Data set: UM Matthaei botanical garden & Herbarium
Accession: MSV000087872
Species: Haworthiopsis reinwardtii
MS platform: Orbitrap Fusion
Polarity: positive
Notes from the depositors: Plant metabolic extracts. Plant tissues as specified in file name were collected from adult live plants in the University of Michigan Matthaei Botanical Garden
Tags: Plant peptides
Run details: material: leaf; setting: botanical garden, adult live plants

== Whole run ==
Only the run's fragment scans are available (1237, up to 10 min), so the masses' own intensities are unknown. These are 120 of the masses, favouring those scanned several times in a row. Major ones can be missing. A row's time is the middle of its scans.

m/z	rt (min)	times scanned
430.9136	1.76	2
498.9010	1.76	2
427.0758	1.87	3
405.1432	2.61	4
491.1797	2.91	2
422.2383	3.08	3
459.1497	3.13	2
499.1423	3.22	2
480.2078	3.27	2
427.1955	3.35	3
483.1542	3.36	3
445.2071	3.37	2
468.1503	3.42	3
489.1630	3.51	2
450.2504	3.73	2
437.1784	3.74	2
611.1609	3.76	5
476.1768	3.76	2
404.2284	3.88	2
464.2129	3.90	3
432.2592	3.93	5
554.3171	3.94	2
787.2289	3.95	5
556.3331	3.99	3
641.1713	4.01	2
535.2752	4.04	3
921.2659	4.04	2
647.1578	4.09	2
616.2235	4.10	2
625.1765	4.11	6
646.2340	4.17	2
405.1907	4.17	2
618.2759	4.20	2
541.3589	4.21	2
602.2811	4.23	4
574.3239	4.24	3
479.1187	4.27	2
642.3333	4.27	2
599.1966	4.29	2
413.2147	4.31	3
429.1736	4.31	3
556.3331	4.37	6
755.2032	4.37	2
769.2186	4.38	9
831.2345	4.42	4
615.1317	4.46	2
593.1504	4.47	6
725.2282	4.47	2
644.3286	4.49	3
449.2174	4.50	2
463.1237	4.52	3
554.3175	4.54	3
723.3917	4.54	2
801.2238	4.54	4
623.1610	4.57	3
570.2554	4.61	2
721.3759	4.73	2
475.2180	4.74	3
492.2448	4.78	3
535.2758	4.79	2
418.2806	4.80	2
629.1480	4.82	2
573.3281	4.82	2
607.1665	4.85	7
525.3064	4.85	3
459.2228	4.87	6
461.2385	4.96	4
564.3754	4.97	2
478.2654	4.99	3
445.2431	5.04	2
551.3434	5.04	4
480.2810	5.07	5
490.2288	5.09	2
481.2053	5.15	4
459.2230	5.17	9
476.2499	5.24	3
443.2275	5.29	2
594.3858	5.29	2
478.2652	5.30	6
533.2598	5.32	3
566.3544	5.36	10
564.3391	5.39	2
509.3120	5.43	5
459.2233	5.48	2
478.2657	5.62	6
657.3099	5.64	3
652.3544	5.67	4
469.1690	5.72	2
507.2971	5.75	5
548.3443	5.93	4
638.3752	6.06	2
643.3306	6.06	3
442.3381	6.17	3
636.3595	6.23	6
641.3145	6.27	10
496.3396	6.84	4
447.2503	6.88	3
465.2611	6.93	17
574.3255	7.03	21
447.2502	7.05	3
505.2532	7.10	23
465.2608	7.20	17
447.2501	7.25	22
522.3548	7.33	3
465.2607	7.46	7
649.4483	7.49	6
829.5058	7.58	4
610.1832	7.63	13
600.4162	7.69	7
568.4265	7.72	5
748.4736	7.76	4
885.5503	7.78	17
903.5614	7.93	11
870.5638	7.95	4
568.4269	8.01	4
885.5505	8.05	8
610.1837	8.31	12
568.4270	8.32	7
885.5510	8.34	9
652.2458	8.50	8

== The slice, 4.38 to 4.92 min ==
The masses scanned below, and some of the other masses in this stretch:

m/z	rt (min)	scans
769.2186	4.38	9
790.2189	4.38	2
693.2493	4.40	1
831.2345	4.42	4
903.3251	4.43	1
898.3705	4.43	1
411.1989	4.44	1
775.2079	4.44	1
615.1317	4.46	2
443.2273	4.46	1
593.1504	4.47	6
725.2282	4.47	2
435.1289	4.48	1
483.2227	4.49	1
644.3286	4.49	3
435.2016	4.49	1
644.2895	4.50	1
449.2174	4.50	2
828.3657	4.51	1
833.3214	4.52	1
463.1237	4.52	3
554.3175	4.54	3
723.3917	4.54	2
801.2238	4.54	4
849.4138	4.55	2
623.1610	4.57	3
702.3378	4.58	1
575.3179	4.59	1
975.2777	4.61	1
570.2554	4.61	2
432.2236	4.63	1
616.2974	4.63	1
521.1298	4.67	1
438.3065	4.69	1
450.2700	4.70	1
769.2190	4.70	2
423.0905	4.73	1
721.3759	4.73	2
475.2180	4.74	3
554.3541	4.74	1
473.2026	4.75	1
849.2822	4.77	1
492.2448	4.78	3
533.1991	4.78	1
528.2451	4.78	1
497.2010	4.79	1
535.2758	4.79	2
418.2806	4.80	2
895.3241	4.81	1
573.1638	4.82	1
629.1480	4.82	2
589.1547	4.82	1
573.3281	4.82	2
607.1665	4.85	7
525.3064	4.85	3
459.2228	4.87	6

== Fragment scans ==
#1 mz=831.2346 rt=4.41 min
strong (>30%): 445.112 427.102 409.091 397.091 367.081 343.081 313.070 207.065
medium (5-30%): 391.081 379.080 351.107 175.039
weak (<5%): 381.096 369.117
C39H43O20+; most likely C39H42O20 as [M+H]+. No structure assigned. (p = 0.98). Likely class: Flavonoids.
Assigned peaks:
  175.039 C10H7O3+
  207.065 C11H11O4+
  313.070 C17H13O6+
  343.081 C18H15O7+
  351.107 C17H19O8+
  367.081 C20H15O7+
  369.117 C17H21O9+
  379.080 C21H15O7+
  391.081 C22H15O7+
  397.091 C21H17O8+
  409.091 C22H17O8+
  427.102 C22H19O9+
  445.112 C22H21O10+
Structure candidates for C39H42O20 [M+H]+, most likely first:
  7-O-(6-sinapoylglucosyl)isoscoparin, COc1cc(-c2cc(=O)c3c(O)c(C4OC(CO)C(O)C(O)C4O)c(OC4OC(COC(=O)C=Cc5cc(OC)c(O)c(OC)c5)C(O)C(O)C4O)cc3o2)ccc1O (0.22)
  COc1cc(-c2cc(=O)c3c(O)c(C4OC(CO)C(O)C(O)C4OC4OC(COC(=O)C=Cc5cc(OC)c(O)c(OC)c5)C(O)C(O)C4O)c(O)cc3o2)ccc1O (in silico) (0.12)
  none of these (0.66)

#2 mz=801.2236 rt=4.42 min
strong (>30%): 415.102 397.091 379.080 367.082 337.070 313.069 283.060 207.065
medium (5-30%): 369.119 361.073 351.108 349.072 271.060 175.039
[M+H]+ of C38H40O19; a weak lead is 6'''-O-Sinapoylsaponarin, COc1cc(C=CC(=O)OCC2OC(Oc3cc4oc(-c5ccc(O)cc5)cc(=O)c4c(O)c3C3OC(CO)C(O)C(O)C3O)C(O)C(O)C2O)cc(OC)c1O or something close to it. (p = 0.52). Likely class: Flavonoids.
Assigned peaks:
  175.039 C10H7O3+
  207.065 C11H11O4+
  271.060 C15H11O5+
  283.060 C16H11O5+
  337.070 C19H13O6+
  349.072 C20H13O6+
  351.108 C17H19O8+
  367.082 C20H15O7+
  369.119 C17H21O9+
  379.080 C21H15O7+
  397.091 C21H17O8+
  415.102 C21H19O9+
Structure candidates for C38H40O19 [M+H]+, most likely first:
  6'''-O-Sinapoylsaponarin, COc1cc(C=CC(=O)OCC2OC(Oc3cc4oc(-c5ccc(O)cc5)cc(=O)c4c(O)c3C3OC(CO)C(O)C(O)C3O)C(O)C(O)C2O)cc(OC)c1O (0.21)
  2''-O-(6-sinapoylglucosyl)isovitexin, COc1cc(C=CC(=O)OCC2OC(OC3C(c4c(O)cc5oc(-c6ccc(O)cc6)cc(=O)c5c4O)OC(CO)C(O)C3O)C(O)C(O)C2O)cc(OC)c1O (0.05)
  none of these (0.74)

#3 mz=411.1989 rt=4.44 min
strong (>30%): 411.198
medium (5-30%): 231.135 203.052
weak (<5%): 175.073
Ion formula C19H32NaO8+; adduct and structure open. (p = 0.90).
Assigned peaks:
  175.073 C9H12NaO2+
  203.052 C6H12NaO6+
  231.135 C13H20NaO2+
  411.198 C19H32NaO8+ precursor

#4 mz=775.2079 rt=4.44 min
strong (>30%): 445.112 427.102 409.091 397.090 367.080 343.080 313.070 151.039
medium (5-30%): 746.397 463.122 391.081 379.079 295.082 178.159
C36H39O19+; most likely C36H38O19 as [M+H]+. No structure assigned. (p = 0.94).
Assigned peaks:
  151.039 C8H7O3+
  295.082 C14H15O7+
  313.070 C17H13O6+
  343.080 C18H15O7+
  367.080 C20H15O7+
  391.081 C22H15O7+
  397.090 C21H17O8+
  409.091 C22H17O8+
  427.102 C22H19O9+
  445.112 C22H21O10+
  463.122 C22H23O11+
Structure candidates for C36H38O19 [M+H]+, most likely first:
  COc1cc(C(=O)OCC2OC(OC3C(c4c(OC)cc5oc(-c6ccc(O)c(O)c6)cc(=O)c5c4O)OC(CO)C(O)C3O)C(O)C(O)C2O)ccc1O (in silico) (0.13)
  COc1cc(C(=O)OCC2OC(OC3C(c4c(O)cc5oc(-c6ccc(O)c(OC)c6)cc(=O)c5c4O)OC(CO)C(O)C3O)C(O)C(O)C2O)ccc1O (in silico) (0.08)
  none of these (0.79)

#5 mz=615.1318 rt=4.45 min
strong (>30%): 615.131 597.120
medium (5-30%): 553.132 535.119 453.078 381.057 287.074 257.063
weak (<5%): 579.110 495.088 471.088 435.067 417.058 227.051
C27H28NaO15+; most likely C27H28O15 as [M+Na]+. No structure assigned. (p = 0.91).
Assigned peaks:
  257.063 C9H14NaO7+
  287.074 C10H16NaO8+
  381.057 C18H14NaO8+
  417.058 C21H14NaO8+
  453.078 C21H18NaO10+
  495.088 C23H20NaO11+
  535.119 C26H24NaO11+
  553.132 C26H26NaO12+
  597.120 C27H26NaO14+
  615.131 C27H28NaO15+ precursor
Structure candidates for C27H28O15 [M+Na]+, most likely first:
  CC(O)(CC(=O)O)CC(=O)OCC1OC(c2c(O)cc(O)c3c(=O)cc(-c4ccc(O)c(O)c4)oc23)C(O)C(O)C1O (0.12)
  CC(O)(CC(=O)O)CC(=O)OCC1OC(c2c(-c3ccc(O)c(O)c3)oc3cc(O)cc(O)c3c2=O)C(O)C(O)C1O (0.12)
  CC(O)(CC(=O)O)CC(=O)OCC1OC(c2c(O)cc3oc(-c4ccc(O)c(O)c4)cc(=O)c3c2O)C(O)C(O)C1O (0.10)
  none of these (0.66)

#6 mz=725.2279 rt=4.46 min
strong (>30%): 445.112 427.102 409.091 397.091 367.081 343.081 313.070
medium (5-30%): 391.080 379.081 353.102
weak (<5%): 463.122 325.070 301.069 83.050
C33H41O18+; most likely C33H40O18 as [M+H]+. No structure assigned. (p = 0.92).
Assigned peaks:
  83.050 C5H7O+
  313.070 C17H13O6+
  325.070 C18H13O6+
  343.081 C18H15O7+
  353.102 C20H17O6+
  367.081 C20H15O7+
  379.081 C21H15O7+
  391.080 C22H15O7+
  397.091 C21H17O8+
  409.091 C22H17O8+
  427.102 C22H19O9+
  445.112 C22H21O10+
  463.122 C22H23O11+

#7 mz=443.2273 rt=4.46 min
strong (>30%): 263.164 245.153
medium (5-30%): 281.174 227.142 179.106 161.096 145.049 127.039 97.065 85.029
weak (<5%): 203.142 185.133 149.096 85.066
C22H35O9+; most likely C22H34O9 as [M+H]+. No structure assigned. (p = 0.82).
Assigned peaks:
  85.029 C4H5O2+
  97.065 C6H9O+
  127.039 C6H7O3+
  145.049 C6H9O4+
  149.096 C10H13O+
  161.096 C11H13O+
  179.106 C11H15O2+
  227.142 C16H19O+
  245.153 C16H21O2+
  263.164 C16H23O3+
  281.174 C16H25O4+
Structure candidates for C22H34O9 [M+H]+, most likely first:
  CC1CCCC=CC2CC(OC3OC(CO)C(O)C(O)C3O)CC2C(O)C=CC(=O)O1 (0.38)
  none of these (0.62)

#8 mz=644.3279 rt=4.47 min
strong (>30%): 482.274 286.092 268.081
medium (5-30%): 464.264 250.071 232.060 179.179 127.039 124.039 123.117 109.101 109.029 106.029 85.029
Best ion formula, uncertain: C31H50NO13+. (p = 0.51).
Assigned peaks:
  85.029 C4H5O2+
  106.029 C6H4NO+
  109.029 C6H5O2+
  109.101 C8H13+
  123.117 C9H15+
  124.039 C6H6NO2+
  127.039 C6H7O3+
  179.179 C13H23+
  232.060 C12H10NO4+
  250.071 C12H12NO5+
  268.081 C12H14NO6+
  286.092 C12H16NO7+
  464.264 C25H38NO7+
  482.274 C25H40NO8+

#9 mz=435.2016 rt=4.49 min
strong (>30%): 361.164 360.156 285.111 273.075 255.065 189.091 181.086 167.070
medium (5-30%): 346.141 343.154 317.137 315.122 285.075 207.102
Ion formula C23H31O8+; adduct and structure open. (p = 0.99).
Assigned peaks:
  167.070 C9H11O3+
  181.086 C10H13O3+
  189.091 C12H13O2+
  207.102 C12H15O3+
  273.075 C15H13O5+
  285.111 C17H17O4+
  315.122 C18H19O5+
  317.137 C18H21O5+
  343.154 C20H23O5+
  346.141 C19H22O6+•
  360.156 C20H24O6+•
  361.164 C20H25O6+

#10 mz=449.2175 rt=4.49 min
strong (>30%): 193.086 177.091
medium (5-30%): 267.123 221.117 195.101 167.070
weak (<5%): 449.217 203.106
Ion formula C24H33O8+; adduct and structure open. (p = 0.96).
Assigned peaks:
  167.070 C9H11O3+
  177.091 C11H13O2+
  193.086 C11H13O3+
  195.101 C11H15O3+
  221.117 C13H17O3+
  267.123 C14H19O5+
  449.217 C24H33O8+ precursor

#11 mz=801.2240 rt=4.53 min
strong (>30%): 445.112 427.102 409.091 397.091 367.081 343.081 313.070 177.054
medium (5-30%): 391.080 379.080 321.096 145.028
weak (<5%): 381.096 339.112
isoscoparin 2''-[6-(E)-feruloylglucoside], COc1cc(C=CC(=O)OCC2OC(OC3C(c4c(O)cc5oc(-c6ccc(O)c(OC)c6)cc(=O)c5c4O)OC(CO)C(O)C3O)C(O)C(O)C2O)ccc1O or a close isomer (C38H40O19, [M+H]+). (p = 0.97). Likely class: Flavonoids.
Assigned peaks:
  145.028 C9H5O2+
  177.054 C10H9O3+
  313.070 C17H13O6+
  321.096 C16H17O7+
  343.081 C18H15O7+
  367.081 C20H15O7+
  379.080 C21H15O7+
  391.080 C22H15O7+
  397.091 C21H17O8+
  409.091 C22H17O8+
  427.102 C22H19O9+
  445.112 C22H21O10+

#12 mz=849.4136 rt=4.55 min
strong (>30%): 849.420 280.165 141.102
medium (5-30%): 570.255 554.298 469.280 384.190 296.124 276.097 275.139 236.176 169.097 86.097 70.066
Small ions: 86.097 C5H12N+, 70.066 C4H8N+. Often a marker: 70.066 (proline immonium); isomers are possible.

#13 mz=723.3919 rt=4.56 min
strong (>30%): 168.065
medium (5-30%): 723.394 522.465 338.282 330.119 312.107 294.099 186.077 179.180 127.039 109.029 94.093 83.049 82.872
Small ions: 127.039 C6H7O3+, 109.029 C6H5O2+.

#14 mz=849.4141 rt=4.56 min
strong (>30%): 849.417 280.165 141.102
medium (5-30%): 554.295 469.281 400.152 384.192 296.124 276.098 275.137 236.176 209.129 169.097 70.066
Small ions: 70.066 C4H8N+. Often a marker: 70.066 (proline immonium); isomers are possible.

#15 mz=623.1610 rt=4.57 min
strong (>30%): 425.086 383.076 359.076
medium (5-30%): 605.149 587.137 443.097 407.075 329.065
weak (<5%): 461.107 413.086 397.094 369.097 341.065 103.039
C28H31O16+; most likely C28H30O16 as [M+H]+. No structure assigned. (p = 1.00). Likely class: Flavonoids.
Assigned peaks:
  329.065 C17H13O7+
  359.076 C18H15O8+
  383.076 C20H15O8+
  413.086 C21H17O9+
  425.086 C22H17O9+
  443.097 C22H19O10+
  461.107 C22H21O11+
  587.137 C28H27O14+
  605.149 C28H29O15+
Structure candidates for C28H30O16 [M+H]+, most likely first:
  COc1c(O)c(C2OC(COC(=O)CC(C)(O)CC(=O)O)C(O)C(O)C2O)c2oc(-c3ccc(O)c(O)c3)cc(=O)c2c1O (in silico) (0.11)
  none of these (0.89)

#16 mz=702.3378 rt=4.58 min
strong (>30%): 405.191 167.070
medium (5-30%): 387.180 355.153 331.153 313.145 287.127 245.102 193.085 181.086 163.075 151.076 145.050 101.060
Small ions: 151.076 C9H11O2+, 101.060 C5H9O2+.

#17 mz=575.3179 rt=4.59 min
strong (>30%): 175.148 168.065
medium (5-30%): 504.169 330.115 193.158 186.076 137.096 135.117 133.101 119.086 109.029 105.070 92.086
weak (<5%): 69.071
Small ions: 135.117 C10H15+, 133.101 C10H13+, 119.086 C9H11+, 109.029 C6H5O2+, 105.070 C8H9+.

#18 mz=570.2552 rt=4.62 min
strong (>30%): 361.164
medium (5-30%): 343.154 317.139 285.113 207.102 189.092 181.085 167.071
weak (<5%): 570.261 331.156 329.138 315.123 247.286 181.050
[M+NH4]+ of C27H36O12; a weak lead is COc1cc(C2Oc3c(OC)cc(CCCO)cc3C2COC2OC(CO)C(O)C(O)C2O)cc(OC)c1O or something close to it. (p = 0.52). Likely class: 2-arylbenzofuran flavonoids.
Assigned peaks:
  167.071 C9H11O3+
  181.085 C10H13O3+
  189.092 C12H13O2+
  207.102 C12H15O3+
  285.113 C17H17O4+
  317.139 C18H21O5+
  343.154 C20H23O5+
  361.164 C20H25O6+
  570.261 C27H40NO12+ precursor

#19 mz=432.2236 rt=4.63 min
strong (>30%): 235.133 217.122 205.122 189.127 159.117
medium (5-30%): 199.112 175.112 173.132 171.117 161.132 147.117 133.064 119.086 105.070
Best ion formula, uncertain: C20H34NO9+. (p = 0.73).
Assigned peaks:
  105.070 C8H9+
  119.086 C9H11+
  133.064 C9H9O+
  147.117 C11H15+
  159.117 C12H15+
  161.132 C12H17+
  171.117 C13H15+
  173.132 C13H17+
  175.112 C12H15O+
  189.127 C13H17O+
  199.112 C14H15O+
  205.122 C13H17O2+
  217.122 C14H17O2+
  235.133 C14H19O3+

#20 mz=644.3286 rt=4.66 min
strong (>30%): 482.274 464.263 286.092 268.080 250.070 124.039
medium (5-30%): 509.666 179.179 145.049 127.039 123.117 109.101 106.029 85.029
Best ion formula, uncertain: C31H50NO13+. (p = 0.51).
Assigned peaks:
  85.029 C4H5O2+
  106.029 C6H4NO+
  109.101 C8H13+
  123.117 C9H15+
  124.039 C6H6NO2+
  127.039 C6H7O3+
  145.049 C6H9O4+
  179.179 C13H23+
  250.070 C12H12NO5+
  268.080 C12H14NO6+
  286.092 C12H16NO7+
  464.263 C25H38NO7+
  482.274 C25H40NO8+

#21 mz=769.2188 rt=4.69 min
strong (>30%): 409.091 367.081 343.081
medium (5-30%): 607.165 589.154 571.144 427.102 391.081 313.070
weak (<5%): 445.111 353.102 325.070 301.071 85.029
C34H41O20+; most likely C34H40O20 as [M+H]+. No structure assigned. (p = 0.99). Likely class: Flavonoids.
Assigned peaks:
  313.070 C17H13O6+
  325.070 C18H13O6+
  343.081 C18H15O7+
  353.102 C20H17O6+
  367.081 C20H15O7+
  391.081 C22H15O7+
  409.091 C22H17O8+
  427.102 C22H19O9+
  571.144 C28H27O13+
  589.154 C28H29O14+
  607.165 C28H31O15+

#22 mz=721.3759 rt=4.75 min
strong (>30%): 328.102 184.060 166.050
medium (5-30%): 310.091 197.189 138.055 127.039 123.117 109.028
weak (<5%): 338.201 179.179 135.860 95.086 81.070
Small ions: 127.039 C6H7O3+, 123.117 C9H15+.

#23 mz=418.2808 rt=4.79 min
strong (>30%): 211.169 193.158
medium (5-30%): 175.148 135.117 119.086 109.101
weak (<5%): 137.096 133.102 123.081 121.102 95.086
C21H40NO7+; most likely C21H36O7 as [M+NH4]+. No structure assigned. (p = 0.88).
Assigned peaks:
  109.101 C8H13+
  119.086 C9H11+
  135.117 C10H15+
  175.148 C13H19+
  193.158 C13H21O+
  211.169 C13H23O2+

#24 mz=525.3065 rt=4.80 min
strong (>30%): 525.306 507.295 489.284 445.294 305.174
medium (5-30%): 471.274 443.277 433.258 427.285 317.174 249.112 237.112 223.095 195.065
Best ion formula, uncertain: C28H45O9+. (p = 0.63).
Assigned peaks:
  195.065 C10H11O4+
  237.112 C13H17O4+
  249.112 C14H17O4+
  305.174 C18H25O4+
  317.174 C19H25O4+
  427.285 C27H39O4+
  433.258 C25H37O6+
  445.294 C27H41O5+
  471.274 C28H39O6+
  489.284 C28H41O7+
  507.295 C28H43O8+
  525.306 C28H45O9+ precursor

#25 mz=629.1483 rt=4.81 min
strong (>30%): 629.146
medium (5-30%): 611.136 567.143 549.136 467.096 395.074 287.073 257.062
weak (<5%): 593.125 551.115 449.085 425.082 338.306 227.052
C28H30NaO15+; most likely C28H30O15 as [M+Na]+. No structure assigned. (p = 0.97). Likely class: Flavonoids.
Assigned peaks:
  227.052 C8H12NaO6+
  257.062 C9H14NaO7+
  287.073 C10H16NaO8+
  395.074 C19H16NaO8+
  449.085 C22H18NaO9+
  467.096 C22H20NaO10+
  549.136 C27H26NaO11+
  551.115 C26H24NaO12+
  611.136 C28H28NaO14+
  629.146 C28H30NaO15+ precursor

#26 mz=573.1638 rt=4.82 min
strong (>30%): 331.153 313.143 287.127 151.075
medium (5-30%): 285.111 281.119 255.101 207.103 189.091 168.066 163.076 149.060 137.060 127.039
Small ions: 168.066 C8H10NO3+, 127.039 C6H7O3+.

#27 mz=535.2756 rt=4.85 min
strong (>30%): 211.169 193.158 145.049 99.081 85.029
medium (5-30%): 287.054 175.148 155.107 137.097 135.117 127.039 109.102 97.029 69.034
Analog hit: a known compound | CC1CCC2(O1)C(C)(C)CC(OC1OC(COC3OCC(O)(CO)C3O)C(O)C(O)C1O)CC2(C)O | [M+H-H2O]+ | delta +30.0106 | +CH2O. (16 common, 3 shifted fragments) That gives C25H43O12+. The formula is firmer than the structure.
Assigned peaks:
  85.029 C4H5O2+
  97.029 C5H5O2+
  99.081 C6H11O+
  109.102 C8H13+
  127.039 C6H7O3+
  135.117 C10H15+
  137.097 C9H13O+
  145.049 C6H9O4+
  155.107 C9H15O2+
  175.148 C13H19+
  193.158 C13H21O+
  211.169 C13H23O2+

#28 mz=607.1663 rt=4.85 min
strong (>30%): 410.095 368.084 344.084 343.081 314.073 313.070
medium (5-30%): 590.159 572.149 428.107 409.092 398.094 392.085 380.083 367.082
Comes out with scan 25, and together they fit one molecule, C28H30O15, as [M+Na]+ there and [M+H]+ here. That would make the ion C28H31O15+.

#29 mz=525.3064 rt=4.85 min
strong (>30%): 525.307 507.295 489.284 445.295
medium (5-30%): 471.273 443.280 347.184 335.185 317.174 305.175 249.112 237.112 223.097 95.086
Best ion formula, uncertain: C28H45O9+. (p = 0.63).
Assigned peaks:
  95.086 C7H11+
  223.097 C12H15O4+
  237.112 C13H17O4+
  249.112 C14H17O4+
  305.175 C18H25O4+
  317.174 C19H25O4+
  335.185 C19H27O5+
  347.184 C20H27O5+
  443.280 C27H39O5+
  445.295 C27H41O5+
  471.273 C28H39O6+
  489.284 C28H41O7+
  507.295 C28H43O8+
  525.307 C28H45O9+ precursor

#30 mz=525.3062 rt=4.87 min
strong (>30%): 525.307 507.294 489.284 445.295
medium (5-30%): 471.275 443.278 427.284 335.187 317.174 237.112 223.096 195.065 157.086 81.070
Best ion formula, uncertain: C28H45O9+. (p = 0.63).
Assigned peaks:
  81.070 C6H9+
  157.086 C8H13O3+
  195.065 C10H11O4+
  223.096 C12H15O4+
  237.112 C13H17O4+
  317.174 C19H25O4+
  335.187 C19H27O5+
  427.284 C27H39O4+
  443.278 C27H39O5+
  445.295 C27H41O5+
  471.275 C28H39O6+
  489.284 C28H41O7+
  507.294 C28H43O8+
  525.307 C28H45O9+ precursor

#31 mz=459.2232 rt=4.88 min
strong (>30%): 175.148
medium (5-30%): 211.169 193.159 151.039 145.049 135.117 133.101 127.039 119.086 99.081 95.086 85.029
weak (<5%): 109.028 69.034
C22H35O10+; most likely C22H34O10 as [M+H]+. No structure assigned. (p = 0.80).
Assigned peaks:
  69.034 C4H5O+
  85.029 C4H5O2+
  95.086 C7H11+
  99.081 C6H11O+
  109.028 C6H5O2+
  119.086 C9H11+
  127.039 C6H7O3+
  133.101 C10H13+
  135.117 C10H15+
  145.049 C6H9O4+
  151.039 C8H7O3+
  175.148 C13H19+
  193.159 C13H21O+
  211.169 C13H23O2+

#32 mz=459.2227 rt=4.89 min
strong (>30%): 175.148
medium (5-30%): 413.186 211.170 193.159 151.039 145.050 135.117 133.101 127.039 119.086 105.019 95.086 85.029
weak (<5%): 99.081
C22H35O10+; most likely C22H34O10 as [M+H]+. No structure assigned. (p = 0.80).
Assigned peaks:
  85.029 C4H5O2+
  95.086 C7H11+
  99.081 C6H11O+
  105.019 C3H5O4+
  119.086 C9H11+
  127.039 C6H7O3+
  133.101 C10H13+
  135.117 C10H15+
  145.050 C6H9O4+
  151.039 C8H7O3+
  175.148 C13H19+
  193.159 C13H21O+
  211.170 C13H23O2+

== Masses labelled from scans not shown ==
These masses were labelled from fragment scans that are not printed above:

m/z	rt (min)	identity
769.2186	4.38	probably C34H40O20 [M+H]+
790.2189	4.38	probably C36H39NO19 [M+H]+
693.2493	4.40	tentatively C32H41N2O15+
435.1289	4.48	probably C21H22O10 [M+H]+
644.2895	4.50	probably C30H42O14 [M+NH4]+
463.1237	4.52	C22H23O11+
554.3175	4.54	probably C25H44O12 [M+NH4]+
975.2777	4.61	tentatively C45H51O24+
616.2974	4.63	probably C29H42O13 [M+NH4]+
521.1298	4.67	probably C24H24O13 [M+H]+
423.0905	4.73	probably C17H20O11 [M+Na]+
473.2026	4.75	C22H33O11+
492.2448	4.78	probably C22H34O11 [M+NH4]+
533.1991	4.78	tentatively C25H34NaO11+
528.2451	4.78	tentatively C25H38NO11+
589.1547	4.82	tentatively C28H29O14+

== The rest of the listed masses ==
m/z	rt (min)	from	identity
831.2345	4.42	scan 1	probably C39H42O20 [M+H]+
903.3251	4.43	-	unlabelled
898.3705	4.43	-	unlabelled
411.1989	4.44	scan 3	C19H32NaO8+
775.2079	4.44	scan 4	probably C36H38O19 [M+H]+
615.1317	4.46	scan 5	probably C27H28O15 [M+Na]+
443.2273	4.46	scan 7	probably C22H34O9 [M+H]+
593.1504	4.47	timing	probably [M+H]+ of the molecule that gives 615.1317 (C27H28O15)
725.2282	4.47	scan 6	probably C33H40O18 [M+H]+
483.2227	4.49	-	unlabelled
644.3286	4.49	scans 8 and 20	tentatively C31H50NO13+
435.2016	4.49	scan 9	C23H31O8+
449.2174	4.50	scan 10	C24H33O8+
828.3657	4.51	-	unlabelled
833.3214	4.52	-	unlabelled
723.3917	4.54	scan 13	unlabelled
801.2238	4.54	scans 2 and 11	isoscoparin 2''-[6-(E)-feruloylglucoside] or an isomer, C38H40O19 [M+H]+
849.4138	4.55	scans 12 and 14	unlabelled
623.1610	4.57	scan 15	probably C28H30O16 [M+H]+
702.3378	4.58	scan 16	unlabelled
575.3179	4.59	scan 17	unlabelled
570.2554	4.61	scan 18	tentatively COc1cc(C2Oc3c(OC)cc(CCCO)cc3C2COC2OC(CO)C(O)C(O)C2O)cc(OC)c1O or an isomer, C27H36O12 [M+NH4]+
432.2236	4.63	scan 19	tentatively C20H34NO9+
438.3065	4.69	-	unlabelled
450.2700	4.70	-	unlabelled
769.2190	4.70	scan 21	probably C34H40O20 [M+H]+
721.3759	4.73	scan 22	unlabelled
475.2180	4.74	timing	probably [M+H]+ of the molecule that gives 492.2448 (C22H34O11)
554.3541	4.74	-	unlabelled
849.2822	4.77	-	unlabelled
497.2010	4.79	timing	probably [M+Na]+ of the molecule that gives 492.2448 (C22H34O11)
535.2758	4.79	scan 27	C25H43O12+
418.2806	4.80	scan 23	probably C21H36O7 [M+NH4]+
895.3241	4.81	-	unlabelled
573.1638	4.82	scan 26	unlabelled
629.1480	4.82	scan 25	probably C28H30O15 [M+Na]+
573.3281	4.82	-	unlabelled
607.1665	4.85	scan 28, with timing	probably [M+H]+ of the molecule that gives 629.1480 (C28H30O15)
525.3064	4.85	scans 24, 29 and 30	tentatively C28H45O9+
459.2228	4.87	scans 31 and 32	probably C22H34O10 [M+H]+

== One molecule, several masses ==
- At 4.46 min, 2 masses probably come from one molecule, C27H28O15: 615.1317 [M+Na]+ and 593.1504 [M+H]+.
- At 4.78 min, 3 masses probably come from one molecule, C22H34O11: 492.2448 [M+NH4]+, 475.2180 [M+H]+ and 497.2010 [M+Na]+.
- At 4.82 min, 2 masses probably come from one molecule, C28H30O15: 629.1480 [M+Na]+ and 607.1665 [M+H]+.